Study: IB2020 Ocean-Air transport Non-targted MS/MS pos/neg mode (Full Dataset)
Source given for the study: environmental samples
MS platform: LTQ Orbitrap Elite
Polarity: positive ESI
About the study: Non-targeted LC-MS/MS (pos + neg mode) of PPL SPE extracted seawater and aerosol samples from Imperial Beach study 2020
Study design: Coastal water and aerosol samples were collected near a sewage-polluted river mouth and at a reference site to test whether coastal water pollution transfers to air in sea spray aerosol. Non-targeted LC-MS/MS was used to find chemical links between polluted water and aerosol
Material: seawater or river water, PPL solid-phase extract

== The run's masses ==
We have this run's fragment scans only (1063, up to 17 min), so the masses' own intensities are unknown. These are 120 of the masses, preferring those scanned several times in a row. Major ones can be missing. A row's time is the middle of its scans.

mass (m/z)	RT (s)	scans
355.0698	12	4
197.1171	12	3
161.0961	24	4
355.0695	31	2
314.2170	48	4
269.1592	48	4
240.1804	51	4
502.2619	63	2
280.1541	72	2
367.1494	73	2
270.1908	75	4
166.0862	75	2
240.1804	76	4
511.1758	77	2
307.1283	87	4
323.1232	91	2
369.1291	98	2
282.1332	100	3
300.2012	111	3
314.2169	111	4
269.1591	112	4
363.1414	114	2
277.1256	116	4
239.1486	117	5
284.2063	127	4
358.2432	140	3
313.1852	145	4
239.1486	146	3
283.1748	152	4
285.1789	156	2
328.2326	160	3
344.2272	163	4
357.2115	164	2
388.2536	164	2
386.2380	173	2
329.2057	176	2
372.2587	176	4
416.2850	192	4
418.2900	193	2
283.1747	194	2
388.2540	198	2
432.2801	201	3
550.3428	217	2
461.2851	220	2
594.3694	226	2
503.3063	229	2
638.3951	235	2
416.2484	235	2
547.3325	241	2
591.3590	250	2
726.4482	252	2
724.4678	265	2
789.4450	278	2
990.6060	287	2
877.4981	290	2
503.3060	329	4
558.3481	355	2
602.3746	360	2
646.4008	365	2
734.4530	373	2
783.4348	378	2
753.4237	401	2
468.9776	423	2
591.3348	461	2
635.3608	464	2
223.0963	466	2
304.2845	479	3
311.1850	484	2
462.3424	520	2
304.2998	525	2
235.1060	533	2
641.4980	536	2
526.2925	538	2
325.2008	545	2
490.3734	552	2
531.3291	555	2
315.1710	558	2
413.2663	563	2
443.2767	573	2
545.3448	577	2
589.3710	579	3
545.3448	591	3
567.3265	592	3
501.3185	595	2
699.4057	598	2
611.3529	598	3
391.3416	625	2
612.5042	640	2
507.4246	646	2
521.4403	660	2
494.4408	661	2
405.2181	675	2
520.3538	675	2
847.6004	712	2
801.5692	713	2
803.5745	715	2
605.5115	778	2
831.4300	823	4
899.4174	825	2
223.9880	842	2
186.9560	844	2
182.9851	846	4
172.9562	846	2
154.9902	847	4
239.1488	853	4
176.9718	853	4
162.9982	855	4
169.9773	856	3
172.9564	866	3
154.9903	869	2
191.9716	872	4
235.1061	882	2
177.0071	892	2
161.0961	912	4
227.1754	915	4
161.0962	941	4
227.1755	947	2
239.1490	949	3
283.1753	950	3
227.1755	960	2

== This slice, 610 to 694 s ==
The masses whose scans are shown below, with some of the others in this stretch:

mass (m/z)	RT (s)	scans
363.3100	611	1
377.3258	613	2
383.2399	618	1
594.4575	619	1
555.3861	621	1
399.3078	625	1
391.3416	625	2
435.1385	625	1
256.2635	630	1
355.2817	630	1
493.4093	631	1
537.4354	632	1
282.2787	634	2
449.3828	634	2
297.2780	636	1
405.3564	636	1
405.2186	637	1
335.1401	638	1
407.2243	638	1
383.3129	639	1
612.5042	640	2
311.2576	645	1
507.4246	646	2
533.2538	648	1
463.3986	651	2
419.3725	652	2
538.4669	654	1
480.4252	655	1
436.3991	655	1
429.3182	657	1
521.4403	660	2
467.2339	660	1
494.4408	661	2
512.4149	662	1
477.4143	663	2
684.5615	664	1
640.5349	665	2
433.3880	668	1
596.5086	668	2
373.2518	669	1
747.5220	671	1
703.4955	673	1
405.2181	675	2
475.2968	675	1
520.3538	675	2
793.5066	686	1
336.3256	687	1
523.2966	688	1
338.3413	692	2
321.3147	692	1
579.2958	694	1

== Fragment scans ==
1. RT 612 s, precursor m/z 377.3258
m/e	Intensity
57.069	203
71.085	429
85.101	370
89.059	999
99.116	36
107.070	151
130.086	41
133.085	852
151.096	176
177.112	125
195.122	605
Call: Tentatively 2-[2-[2-(2-tridecoxyethoxy)ethoxy]ethoxy]ethanol, CCCCCCCCCCCCCOCCOCCOCCOCCO or a related isomer (C21H44O5, [M+H]+). Estimated probability 0.58.
Peaks: 195.122 C8H19O5+; 151.096 C6H15O4+; 107.070 C4H11O3+; 85.101 C6H13+; 71.085 C5H11+; 57.069 C4H9+

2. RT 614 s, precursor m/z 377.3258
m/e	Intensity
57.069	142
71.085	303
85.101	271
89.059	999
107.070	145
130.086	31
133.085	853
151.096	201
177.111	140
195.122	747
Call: Tentatively 2-[2-[2-(2-tridecoxyethoxy)ethoxy]ethoxy]ethanol, CCCCCCCCCCCCCOCCOCCOCCOCCO or a related isomer (C21H44O5, [M+H]+). Estimated probability 0.58. Class: Organooxygen compounds.
Peaks: 195.122 C8H19O5+; 151.096 C6H15O4+; 107.070 C4H11O3+; 85.101 C6H13+; 71.085 C5H11+; 57.069 C4H9+

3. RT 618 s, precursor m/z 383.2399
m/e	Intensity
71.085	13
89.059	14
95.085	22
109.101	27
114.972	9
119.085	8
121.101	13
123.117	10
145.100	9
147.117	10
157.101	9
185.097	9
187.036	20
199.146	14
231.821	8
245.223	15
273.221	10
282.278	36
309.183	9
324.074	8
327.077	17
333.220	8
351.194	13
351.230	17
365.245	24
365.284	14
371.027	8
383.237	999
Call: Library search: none. No formula scored well. Fragments with one fitting formula: 157.101 C12H13+, 147.117 C11H15+, 145.100 C11H13+, 123.117 C9H15+, 121.101 C9H13+, 119.085 C9H11+, 109.101 C8H13+, 95.085 C7H11+, 89.059 C4H9O2+, 71.085 C5H11+. Commonly read as 89.059 (polyethylene glycol unit), though other structures fit.

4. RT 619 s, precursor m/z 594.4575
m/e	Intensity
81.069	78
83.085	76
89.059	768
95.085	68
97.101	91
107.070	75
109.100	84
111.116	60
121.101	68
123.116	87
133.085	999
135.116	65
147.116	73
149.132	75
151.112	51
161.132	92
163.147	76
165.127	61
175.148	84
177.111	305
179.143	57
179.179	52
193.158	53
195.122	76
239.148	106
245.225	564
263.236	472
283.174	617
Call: Ion C31H64NO9+, likely [M+NH4]+ of C31H60O9; structure open. Estimated probability 0.95.
Peaks: 283.174 C12H27O7+; 263.236 C18H31O+; 245.225 C18H29+; 239.148 C10H23O6+; 195.122 C8H19O5+; 193.158 C13H21O+; 179.179 C13H23+; 179.143 C12H19O+; 175.148 C13H19+; 165.127 C11H17O+; 163.147 C12H19+; 161.132 C12H17+; 151.112 C10H15O+; 149.132 C11H17+; 147.116 C11H15+; 135.116 C10H15+; 123.116 C9H15+; 121.101 C9H13+; 111.116 C8H15+; 109.100 C8H13+; 107.070 C4H11O3+; 97.101 C7H13+; 95.085 C7H11+; 83.085 C6H11+; 81.069 C6H9+

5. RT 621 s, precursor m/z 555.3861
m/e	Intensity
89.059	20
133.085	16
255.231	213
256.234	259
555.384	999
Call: Composition C29H56NaO8+; not identified further. This ion alone may not settle the call.

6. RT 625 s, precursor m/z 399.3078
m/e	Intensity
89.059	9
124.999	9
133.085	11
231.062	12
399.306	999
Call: Composition C21H44NaO5+; not identified further. This ion alone may not settle the call.

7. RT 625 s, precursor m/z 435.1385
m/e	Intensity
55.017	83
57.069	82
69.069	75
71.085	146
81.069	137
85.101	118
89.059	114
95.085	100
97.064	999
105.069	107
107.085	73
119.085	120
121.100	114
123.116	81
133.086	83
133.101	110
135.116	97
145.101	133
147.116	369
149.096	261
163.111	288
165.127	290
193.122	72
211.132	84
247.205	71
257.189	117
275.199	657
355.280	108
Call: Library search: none. No formula scored well. Fragments with one fitting formula: 165.127 C11H17O+, 163.111 C11H15O+, 149.096 C10H13O+, 147.116 C11H15+, 145.101 C11H13+, 135.116 C10H15+, 123.116 C9H15+, 121.100 C9H13+, 119.085 C9H11+, 107.085 C8H11+, 105.069 C8H9+, 97.064 C6H9O+, 95.085 C7H11+, 89.059 C4H9O2+, 85.101 C6H13+, 81.069 C6H9+, 71.085 C5H11+, 69.069 C5H9+, 57.069 C4H9+, 55.017 C3H3O+.

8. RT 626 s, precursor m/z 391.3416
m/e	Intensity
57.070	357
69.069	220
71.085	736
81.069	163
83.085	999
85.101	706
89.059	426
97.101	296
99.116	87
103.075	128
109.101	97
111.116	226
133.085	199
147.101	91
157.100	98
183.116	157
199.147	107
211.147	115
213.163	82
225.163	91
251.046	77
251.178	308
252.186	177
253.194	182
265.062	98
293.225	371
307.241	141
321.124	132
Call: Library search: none. Ranked ion formulas (unconfirmed): C22H47O5+ 0.45. Fragments with one fitting formula: 157.100 C12H13+, 147.101 C7H15O3+, 111.116 C8H15+, 109.101 C8H13+, 103.075 C5H11O2+, 99.116 C7H15+, 97.101 C7H13+, 89.059 C4H9O2+, 85.101 C6H13+, 83.085 C6H11+, 81.069 C6H9+, 71.085 C5H11+, 69.069 C5H9+, 57.070 C4H9+. Commonly read as 89.059 (polyethylene glycol unit), though other structures fit.

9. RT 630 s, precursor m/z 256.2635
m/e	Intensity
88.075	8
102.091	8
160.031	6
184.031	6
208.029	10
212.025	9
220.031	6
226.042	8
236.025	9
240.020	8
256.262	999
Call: Tentative composition C16H34NO+. A better scan would help confirm this.

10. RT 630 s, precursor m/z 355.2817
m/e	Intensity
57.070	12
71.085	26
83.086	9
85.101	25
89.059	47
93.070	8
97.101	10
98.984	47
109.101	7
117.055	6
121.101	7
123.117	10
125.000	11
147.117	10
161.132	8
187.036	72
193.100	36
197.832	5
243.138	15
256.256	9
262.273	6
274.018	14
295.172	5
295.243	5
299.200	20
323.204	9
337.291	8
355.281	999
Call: Tentative composition C19H40NaO4+. This ion alone may not settle the call.

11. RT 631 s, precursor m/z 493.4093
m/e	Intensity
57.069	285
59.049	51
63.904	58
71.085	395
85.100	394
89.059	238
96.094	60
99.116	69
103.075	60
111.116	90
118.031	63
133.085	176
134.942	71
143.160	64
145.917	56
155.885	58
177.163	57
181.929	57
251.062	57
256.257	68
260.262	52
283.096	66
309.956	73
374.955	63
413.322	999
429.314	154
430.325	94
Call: Tentative composition C27H57O7+. This ion alone may not settle the call. Estimated probability 0.67.
Peaks: 177.163 C13H21+; 111.116 C8H15+; 103.075 C5H11O2+; 99.116 C7H15+; 85.100 C6H13+; 71.085 C5H11+; 59.049 C3H7O+; 57.069 C4H9+

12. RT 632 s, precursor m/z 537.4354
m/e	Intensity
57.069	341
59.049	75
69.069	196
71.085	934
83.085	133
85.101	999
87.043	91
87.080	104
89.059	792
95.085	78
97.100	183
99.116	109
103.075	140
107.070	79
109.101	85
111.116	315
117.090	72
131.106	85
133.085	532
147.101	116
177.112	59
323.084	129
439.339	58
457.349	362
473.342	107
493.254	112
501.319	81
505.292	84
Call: Ion C29H61O8+, likely [M+H]+ of C29H60O8; structure open. Estimated probability 0.92.
Structure candidates for C29H60O8 [M+H]+, most likely first: CCCCCCCCCCCCOCC(C)OCC(C)OCC(C)OCCOCCOCCOCCO, p=0.23; CCCCCCCCCCCCCOCC(C)OCC(C)OCCOCCOCCOCCOCCO, p=0.09; CCCCCCCCCCCCCCCOCCOCCOCCOCCOCCOCCOCCO, p=0.03; not listed, p=0.65
Peaks: 457.349 C26H49O6+; 439.339 C26H47O5+; 147.101 C7H15O3+; 131.106 C7H15O2+; 117.090 C6H13O2+; 111.116 C8H15+; 109.101 C8H13+; 107.070 C4H11O3+; 103.075 C5H11O2+; 99.116 C7H15+; 97.100 C7H13+; 95.085 C7H11+; 87.080 C5H11O+; 87.043 C4H7O2+; 85.101 C6H13+; 83.085 C6H11+; 71.085 C5H11+; 69.069 C5H9+; 59.049 C3H7O+; 57.069 C4H9+

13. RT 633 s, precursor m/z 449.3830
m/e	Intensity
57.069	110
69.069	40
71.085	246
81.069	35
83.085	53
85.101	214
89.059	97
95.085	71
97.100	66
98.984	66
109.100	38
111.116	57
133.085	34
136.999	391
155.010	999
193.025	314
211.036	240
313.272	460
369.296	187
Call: Tentative composition C25H53O6+. A better scan would help confirm this. Much of the strong signal is not assigned to this ion.

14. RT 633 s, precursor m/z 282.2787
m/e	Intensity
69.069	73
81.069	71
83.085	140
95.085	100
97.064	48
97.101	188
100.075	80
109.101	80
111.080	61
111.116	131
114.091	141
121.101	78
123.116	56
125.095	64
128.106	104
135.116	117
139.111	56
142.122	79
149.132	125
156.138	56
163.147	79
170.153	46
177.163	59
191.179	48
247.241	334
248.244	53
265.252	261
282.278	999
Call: Tentatively the lipid FA 18:1 amide (C18H35NO, [M+H]+). Estimated probability 0.52.
Peaks: 282.278 C18H36NO+ (precursor); 265.252 C18H33O+ (NH3 lost); 247.241 C18H31+ (H2O + NH3 lost); 170.153 C10H20NO+; 156.138 C9H18NO+; 149.132 C11H17+; 142.122 C8H16NO+; 139.111 C9H15O+; 135.116 C10H15+; 128.106 C7H14NO+; 125.095 C8H13O+; 123.116 C9H15+; 121.101 C9H13+; 114.091 C6H12NO+; 111.116 C8H15+; 111.080 C7H11O+; 109.101 C8H13+; 100.075 C5H10NO+; 97.101 C7H13+; 97.064 C6H9O+; 95.085 C7H11+; 83.085 C6H11+; 81.069 C6H9+; 69.069 C5H9+

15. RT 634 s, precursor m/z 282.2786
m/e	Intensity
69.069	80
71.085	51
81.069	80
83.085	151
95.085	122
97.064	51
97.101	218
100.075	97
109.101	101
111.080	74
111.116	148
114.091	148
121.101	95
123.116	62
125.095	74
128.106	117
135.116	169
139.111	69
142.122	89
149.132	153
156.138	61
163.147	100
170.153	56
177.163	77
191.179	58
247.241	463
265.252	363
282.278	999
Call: Tentatively the lipid FA 18:1 amide (C18H35NO, [M+H]+). Estimated probability 0.51.
Peaks: 282.278 C18H36NO+ (precursor); 265.252 C18H33O+ (NH3 lost); 247.241 C18H31+ (H2O + NH3 lost); 170.153 C10H20NO+; 156.138 C9H18NO+; 149.132 C11H17+; 142.122 C8H16NO+; 139.111 C9H15O+; 135.116 C10H15+; 128.106 C7H14NO+; 125.095 C8H13O+; 123.116 C9H15+; 121.101 C9H13+; 114.091 C6H12NO+; 111.116 C8H15+; 111.080 C7H11O+; 109.101 C8H13+; 100.075 C5H10NO+; 97.101 C7H13+; 97.064 C6H9O+; 95.085 C7H11+; 83.085 C6H11+; 81.069 C6H9+; 71.085 C5H11+; 69.069 C5H9+

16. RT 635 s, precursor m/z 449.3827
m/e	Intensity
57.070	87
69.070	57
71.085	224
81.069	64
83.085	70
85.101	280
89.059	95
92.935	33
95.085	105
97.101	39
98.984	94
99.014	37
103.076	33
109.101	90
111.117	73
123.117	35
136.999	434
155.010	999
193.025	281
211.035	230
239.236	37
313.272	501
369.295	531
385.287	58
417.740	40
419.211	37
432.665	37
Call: Tentative composition C25H53O6+. A better scan would help confirm this. Much of the strong signal is not assigned to this ion.

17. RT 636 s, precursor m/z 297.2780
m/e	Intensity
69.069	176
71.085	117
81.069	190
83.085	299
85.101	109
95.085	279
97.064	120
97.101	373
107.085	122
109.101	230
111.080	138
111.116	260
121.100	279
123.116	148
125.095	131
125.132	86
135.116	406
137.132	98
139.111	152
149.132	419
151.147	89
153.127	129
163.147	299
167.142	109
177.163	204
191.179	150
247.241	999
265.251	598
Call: Ion C19H37O2+, likely [M+H]+ of C19H36O2; structure open. Estimated probability 0.96. Class: Fatty Acyls.
Peaks: 265.251 C18H33O+ (CH4O lost); 247.241 C18H31+; 167.142 C11H19O+; 163.147 C12H19+; 153.127 C10H17O+; 151.147 C11H19+; 149.132 C11H17+; 139.111 C9H15O+; 137.132 C10H17+; 135.116 C10H15+; 125.132 C9H17+; 125.095 C8H13O+; 123.116 C9H15+; 121.100 C9H13+; 111.116 C8H15+; 111.080 C7H11O+; 109.101 C8H13+; 107.085 C8H11+; 97.101 C7H13+; 97.064 C6H9O+; 95.085 C7H11+; 85.101 C6H13+; 83.085 C6H11+; 81.069 C6H9+; 71.085 C5H11+; 69.069 C5H9+

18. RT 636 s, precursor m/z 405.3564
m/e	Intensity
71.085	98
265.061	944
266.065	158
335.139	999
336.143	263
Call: Tentative composition C23H49O5+. A better scan would help confirm this. Much of the strong signal is not assigned to this ion.

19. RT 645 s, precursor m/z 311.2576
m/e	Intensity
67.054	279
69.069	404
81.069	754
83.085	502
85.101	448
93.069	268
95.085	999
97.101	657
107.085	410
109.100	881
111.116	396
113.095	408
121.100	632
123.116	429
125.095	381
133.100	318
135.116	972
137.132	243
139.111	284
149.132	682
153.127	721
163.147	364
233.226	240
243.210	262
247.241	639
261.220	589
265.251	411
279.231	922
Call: Composition C19H35O3+; not identified further. Estimated probability 0.99.
Peaks: 279.231 C18H31O2+ (CH4O lost); 265.251 C18H33O+ (CH2O2 lost); 261.220 C18H29O+; 247.241 C18H31+ (CH2O2 + H2O lost); 243.210 C18H27+; 233.226 C17H29+ (C2H6O3 lost); 163.147 C12H19+; 153.127 C10H17O+; 149.132 C11H17+; 139.111 C9H15O+; 137.132 C10H17+; 135.116 C10H15+; 125.095 C8H13O+; 123.116 C9H15+; 121.100 C9H13+; 113.095 C7H13O+; 111.116 C8H15+; 109.100 C8H13+; 107.085 C8H11+; 97.101 C7H13+; 95.085 C7H11+; 93.069 C7H9+; 85.101 C6H13+; 83.085 C6H11+; 81.069 C6H9+; 69.069 C5H9+; 67.054 C5H7+

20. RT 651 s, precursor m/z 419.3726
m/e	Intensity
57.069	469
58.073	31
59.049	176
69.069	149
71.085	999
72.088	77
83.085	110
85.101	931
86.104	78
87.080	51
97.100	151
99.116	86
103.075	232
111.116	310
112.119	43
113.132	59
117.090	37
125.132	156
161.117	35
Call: Ion C24H51O5+, likely [M+H]+ of C24H50O5; structure open. Estimated probability 0.93.
Structure candidates for C24H50O5 [M+H]+, most likely first: CCCCCCCCCCCCOCC(C)OCC(C)OCC(C)OCC(C)O, p=0.09; CCCCCCCCCCCCCOCC(C)OCC(C)OCC(C)OCCO (in silico), p=0.03; not listed, p=0.88
Peaks: 125.132 C9H17+; 113.132 C8H17+; 111.116 C8H15+; 103.075 C5H11O2+; 99.116 C7H15+; 97.100 C7H13+; 87.080 C5H11O+; 85.101 C6H13+; 83.085 C6H11+; 71.085 C5H11+; 69.069 C5H9+; 59.049 C3H7O+; 57.069 C4H9+

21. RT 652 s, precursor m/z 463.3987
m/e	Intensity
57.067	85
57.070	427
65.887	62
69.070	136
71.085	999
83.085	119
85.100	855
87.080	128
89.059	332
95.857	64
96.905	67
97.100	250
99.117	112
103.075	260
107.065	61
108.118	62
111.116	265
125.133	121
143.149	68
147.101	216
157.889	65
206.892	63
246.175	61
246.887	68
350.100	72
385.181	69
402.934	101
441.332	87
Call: Composition C26H55O6+; not identified further. This ion alone may not settle the call. Estimated probability 0.90.
Peaks: 147.101 C7H15O3+; 125.133 C9H17+; 111.116 C8H15+; 103.075 C5H11O2+; 99.117 C7H15+; 97.100 C7H13+; 87.080 C5H11O+; 85.100 C6H13+; 83.085 C6H11+; 71.085 C5H11+; 69.070 C5H9+; 57.070 C4H9+

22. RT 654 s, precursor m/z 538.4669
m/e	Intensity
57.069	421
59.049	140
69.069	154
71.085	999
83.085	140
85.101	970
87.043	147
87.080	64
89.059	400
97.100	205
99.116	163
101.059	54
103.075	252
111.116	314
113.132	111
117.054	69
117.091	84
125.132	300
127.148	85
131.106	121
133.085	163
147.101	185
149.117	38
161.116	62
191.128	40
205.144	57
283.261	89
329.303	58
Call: Ion C29H64NO7+, likely [M+NH4]+ of C29H60O7; structure open. Estimated probability 0.90. Class: Organooxygen compounds.
Structure candidates for C29H60O7 [M+NH4]+, most likely first: CCCCCCCCCCCCCOCC(C)OCC(C)OCC(C)OCC(C)OCCOCCO, p=0.25; CCCCCCCCCCCCCCOCC(C)OCC(C)OCC(C)OCCOCCOCCO, p=0.04; CCCCCCCCCCCCCCCOCC(C)OCC(C)OCCOCCOCCOCCO, p=0.03; not listed, p=0.68
Peaks: 283.261 C18H35O2+; 161.116 C8H17O3+; 147.101 C7H15O3+; 131.106 C7H15O2+; 127.148 C9H19+; 125.132 C9H17+; 117.091 C6H13O2+; 117.054 C5H9O3+; 113.132 C8H17+; 111.116 C8H15+; 103.075 C5H11O2+; 101.059 C5H9O2+; 99.116 C7H15+; 97.100 C7H13+; 87.080 C5H11O+; 87.043 C4H7O2+; 85.101 C6H13+; 83.085 C6H11+; 71.085 C5H11+; 69.069 C5H9+; 59.049 C3H7O+; 57.069 C4H9+

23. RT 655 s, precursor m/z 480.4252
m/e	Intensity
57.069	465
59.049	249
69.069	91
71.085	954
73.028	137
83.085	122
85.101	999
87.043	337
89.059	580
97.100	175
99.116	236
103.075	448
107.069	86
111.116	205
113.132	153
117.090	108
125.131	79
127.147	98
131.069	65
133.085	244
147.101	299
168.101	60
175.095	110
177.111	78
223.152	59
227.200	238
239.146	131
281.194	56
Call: Tentatively CCCCCCCCCCCCCOCC(C)OCC(C)OCC(C)OCCOCCO or a related isomer (C26H54O6, [M+NH4]+). Estimated probability 0.51. Class: Organooxygen compounds.
Structure candidates for C26H54O6 [M+NH4]+, most likely first: CCCCCCCCCCCCCOCC(C)OCC(C)OCC(C)OCCOCCO, p=0.35; CCCCCCCCCCCCCCOCC(C)OCC(C)OCCOCCOCCO, p=0.05; not listed, p=0.60
Peaks: 281.194 C13H29O6+; 227.200 C14H27O2+; 175.095 C8H15O4+; 168.101 C9H14NO2+; 147.101 C7H15O3+; 131.069 C6H11O3+; 127.147 C9H19+; 125.131 C9H17+; 117.090 C6H13O2+; 113.132 C8H17+; 111.116 C8H15+; 107.069 C4H11O3+; 103.075 C5H11O2+; 99.116 C7H15+; 97.100 C7H13+; 87.043 C4H7O2+; 85.101 C6H13+; 83.085 C6H11+; 73.028 C3H5O2+; 71.085 C5H11+; 69.069 C5H9+; 59.049 C3H7O+; 57.069 C4H9+

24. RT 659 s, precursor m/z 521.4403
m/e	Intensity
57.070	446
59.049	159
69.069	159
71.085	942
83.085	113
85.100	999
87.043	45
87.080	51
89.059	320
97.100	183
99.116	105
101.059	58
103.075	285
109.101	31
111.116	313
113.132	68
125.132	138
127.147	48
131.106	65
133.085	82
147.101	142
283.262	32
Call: Tentative composition C29H61O7+. Estimated probability 0.77.
Peaks: 147.101 C7H15O3+; 131.106 C7H15O2+; 127.147 C9H19+; 125.132 C9H17+; 113.132 C8H17+; 111.116 C8H15+; 103.075 C5H11O2+; 101.059 C5H9O2+; 99.116 C7H15+; 97.100 C7H13+; 87.080 C5H11O+; 87.043 C4H7O2+; 85.100 C6H13+; 83.085 C6H11+; 71.085 C5H11+; 69.069 C5H9+; 59.049 C3H7O+; 57.070 C4H9+

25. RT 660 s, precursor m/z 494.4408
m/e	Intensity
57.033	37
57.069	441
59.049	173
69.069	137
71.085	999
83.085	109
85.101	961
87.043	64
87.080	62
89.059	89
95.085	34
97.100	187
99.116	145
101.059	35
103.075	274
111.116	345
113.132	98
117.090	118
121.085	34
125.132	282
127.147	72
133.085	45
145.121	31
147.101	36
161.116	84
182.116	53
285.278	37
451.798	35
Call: Ion C27H60NO6+, likely [M+NH4]+ of C27H56O6; structure open. Estimated probability 0.94. Class: Organooxygen compounds.
Peaks: 182.116 C10H16NO2+; 161.116 C8H17O3+; 127.147 C9H19+; 125.132 C9H17+; 117.090 C6H13O2+; 113.132 C8H17+; 111.116 C8H15+; 103.075 C5H11O2+; 99.116 C7H15+; 97.100 C7H13+; 87.080 C5H11O+; 87.043 C4H7O2+; 85.101 C6H13+; 83.085 C6H11+; 71.085 C5H11+; 69.069 C5H9+; 59.049 C3H7O+; 57.069 C4H9+

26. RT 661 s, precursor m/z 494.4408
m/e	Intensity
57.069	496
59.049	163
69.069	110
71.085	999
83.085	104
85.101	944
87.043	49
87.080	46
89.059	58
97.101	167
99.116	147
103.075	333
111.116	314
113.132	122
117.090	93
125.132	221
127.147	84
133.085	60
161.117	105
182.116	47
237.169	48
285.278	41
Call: Ion C27H60NO6+, likely [M+NH4]+ of C27H56O6; structure open. Estimated probability 0.95. Class: Organooxygen compounds.
Structure candidates for C27H56O6 [M+NH4]+, most likely first: CCCCCCCCCCCCOCC(C)OCC(C)OCC(C)OCC(C)OCC(C)O (in silico), p=0.19; CCCCCCCCCCCCOC(C)COC(C)COC(C)COC(C)COC(C)CO, p=0.12; not listed, p=0.69
Peaks: 237.169 C11H25O5+; 182.116 C10H16NO2+; 161.117 C8H17O3+; 127.147 C9H19+; 125.132 C9H17+; 117.090 C6H13O2+; 113.132 C8H17+; 111.116 C8H15+; 103.075 C5H11O2+; 99.116 C7H15+; 97.101 C7H13+; 87.080 C5H11O+; 87.043 C4H7O2+; 85.101 C6H13+; 83.085 C6H11+; 71.085 C5H11+; 69.069 C5H9+; 59.049 C3H7O+; 57.069 C4H9+

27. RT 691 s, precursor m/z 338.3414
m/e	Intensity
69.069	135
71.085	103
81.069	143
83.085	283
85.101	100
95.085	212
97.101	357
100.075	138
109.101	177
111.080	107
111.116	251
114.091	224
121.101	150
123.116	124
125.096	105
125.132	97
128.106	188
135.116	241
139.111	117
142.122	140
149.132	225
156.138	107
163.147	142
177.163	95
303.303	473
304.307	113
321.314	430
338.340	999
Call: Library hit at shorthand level: FA 22:1 amide | C22H43NO | [M+H]+. The chain is known only by its carbons and double bonds.
Peaks: 338.340 C22H44NO+ (precursor); 321.314 C22H41O+ (NH3 lost); 303.303 C22H39+ (H2O + NH3 lost); 177.163 C13H21+; 163.147 C12H19+; 156.138 C9H18NO+; 149.132 C11H17+; 142.122 C8H16NO+; 139.111 C9H15O+; 135.116 C10H15+; 128.106 C7H14NO+; 125.132 C9H17+; 125.096 C8H13O+; 123.116 C9H15+; 121.101 C9H13+; 114.091 C6H12NO+; 111.116 C8H15+; 111.080 C7H11O+; 109.101 C8H13+; 100.075 C5H10NO+; 97.101 C7H13+; 95.085 C7H11+; 85.101 C6H13+; 83.085 C6H11+; 81.069 C6H9+; 71.085 C5H11+; 69.069 C5H9+

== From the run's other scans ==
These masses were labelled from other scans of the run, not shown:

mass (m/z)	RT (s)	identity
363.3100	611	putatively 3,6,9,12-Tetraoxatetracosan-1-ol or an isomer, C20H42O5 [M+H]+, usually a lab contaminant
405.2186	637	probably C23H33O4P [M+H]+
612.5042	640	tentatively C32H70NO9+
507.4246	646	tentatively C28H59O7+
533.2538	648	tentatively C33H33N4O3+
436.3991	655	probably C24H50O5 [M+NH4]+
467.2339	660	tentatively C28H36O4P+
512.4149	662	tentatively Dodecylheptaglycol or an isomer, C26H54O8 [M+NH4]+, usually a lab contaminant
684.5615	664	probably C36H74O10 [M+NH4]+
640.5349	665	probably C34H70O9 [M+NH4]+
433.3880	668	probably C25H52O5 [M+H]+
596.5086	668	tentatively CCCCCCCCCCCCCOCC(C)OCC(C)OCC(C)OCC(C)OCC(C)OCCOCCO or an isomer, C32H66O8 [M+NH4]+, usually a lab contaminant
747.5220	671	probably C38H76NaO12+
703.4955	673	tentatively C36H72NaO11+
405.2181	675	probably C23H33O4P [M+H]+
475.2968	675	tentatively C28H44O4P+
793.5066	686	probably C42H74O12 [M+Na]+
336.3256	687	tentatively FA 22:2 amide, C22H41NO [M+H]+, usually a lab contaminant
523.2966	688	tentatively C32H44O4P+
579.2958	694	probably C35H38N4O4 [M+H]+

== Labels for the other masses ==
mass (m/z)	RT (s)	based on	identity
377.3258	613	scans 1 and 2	tentatively 2-[2-[2-(2-tridecoxyethoxy)ethoxy]ethoxy]ethanol or an isomer, C21H44O5 [M+H]+, usually a lab contaminant
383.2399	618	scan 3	unknown
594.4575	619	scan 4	probably C31H60O9 [M+NH4]+
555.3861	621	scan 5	probably C29H56NaO8+
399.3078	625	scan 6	probably C21H44NaO5+
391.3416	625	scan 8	unknown
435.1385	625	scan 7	unknown
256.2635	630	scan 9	tentatively C16H34NO+
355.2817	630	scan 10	tentatively C19H40NaO4+
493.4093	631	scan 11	tentatively C27H57O7+
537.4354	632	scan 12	probably C29H60O8 [M+H]+
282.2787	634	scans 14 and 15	tentatively FA 18:1 amide, C18H35NO [M+H]+, usually a lab contaminant
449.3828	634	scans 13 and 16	tentatively C25H53O6+ (the spectrum may be mixed)
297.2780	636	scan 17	probably C19H36O2 [M+H]+
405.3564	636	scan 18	tentatively C23H49O5+ (the spectrum may be mixed)
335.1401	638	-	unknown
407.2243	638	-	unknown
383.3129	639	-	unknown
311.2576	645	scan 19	C19H35O3+
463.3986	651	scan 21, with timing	probably [M+H]+ of the molecule that gives 480.4252 (tentatively CCCCCCCCCCCCCOCC(C)OCC(C)OCC(C)OCCOCCO or an isomer), usually a lab contaminant
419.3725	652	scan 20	probably C24H50O5 [M+H]+
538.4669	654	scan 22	probably C29H60O7 [M+NH4]+
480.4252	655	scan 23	tentatively CCCCCCCCCCCCCOCC(C)OCC(C)OCC(C)OCCOCCO or an isomer, C26H54O6 [M+NH4]+, usually a lab contaminant
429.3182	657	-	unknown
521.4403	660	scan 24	tentatively C29H61O7+
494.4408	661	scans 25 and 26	probably C27H56O6 [M+NH4]+
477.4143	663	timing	probably [M+H]+ of the molecule that gives 494.4408 (C27H56O6)
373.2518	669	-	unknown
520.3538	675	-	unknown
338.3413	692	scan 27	putatively FA 22:1 amide, C22H43NO [M+H]+, usually a lab contaminant
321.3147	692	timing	probably [M+H-NH3]+ of the molecule that gives 338.3413 (putatively FA 22:1 amide), usually a lab contaminant

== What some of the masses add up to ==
- At 655 s, 2 masses probably come from one molecule, tentatively CCCCCCCCCCCCCOCC(C)OCC(C)OCC(C)OCCOCCO or an isomer (C26H54O6), usually a lab contaminant: 480.4252 [M+NH4]+ and 463.3986 [M+H]+.
- At 661 s, 2 masses probably come from one molecule, C27H56O6: 494.4408 [M+NH4]+ and 477.4143 [M+H]+.
- At 692 s, 2 masses probably come from one molecule, putatively FA 22:1 amide (C22H43NO), usually a lab contaminant: 338.3413 [M+H]+ and 321.3147 [M+H-NH3]+.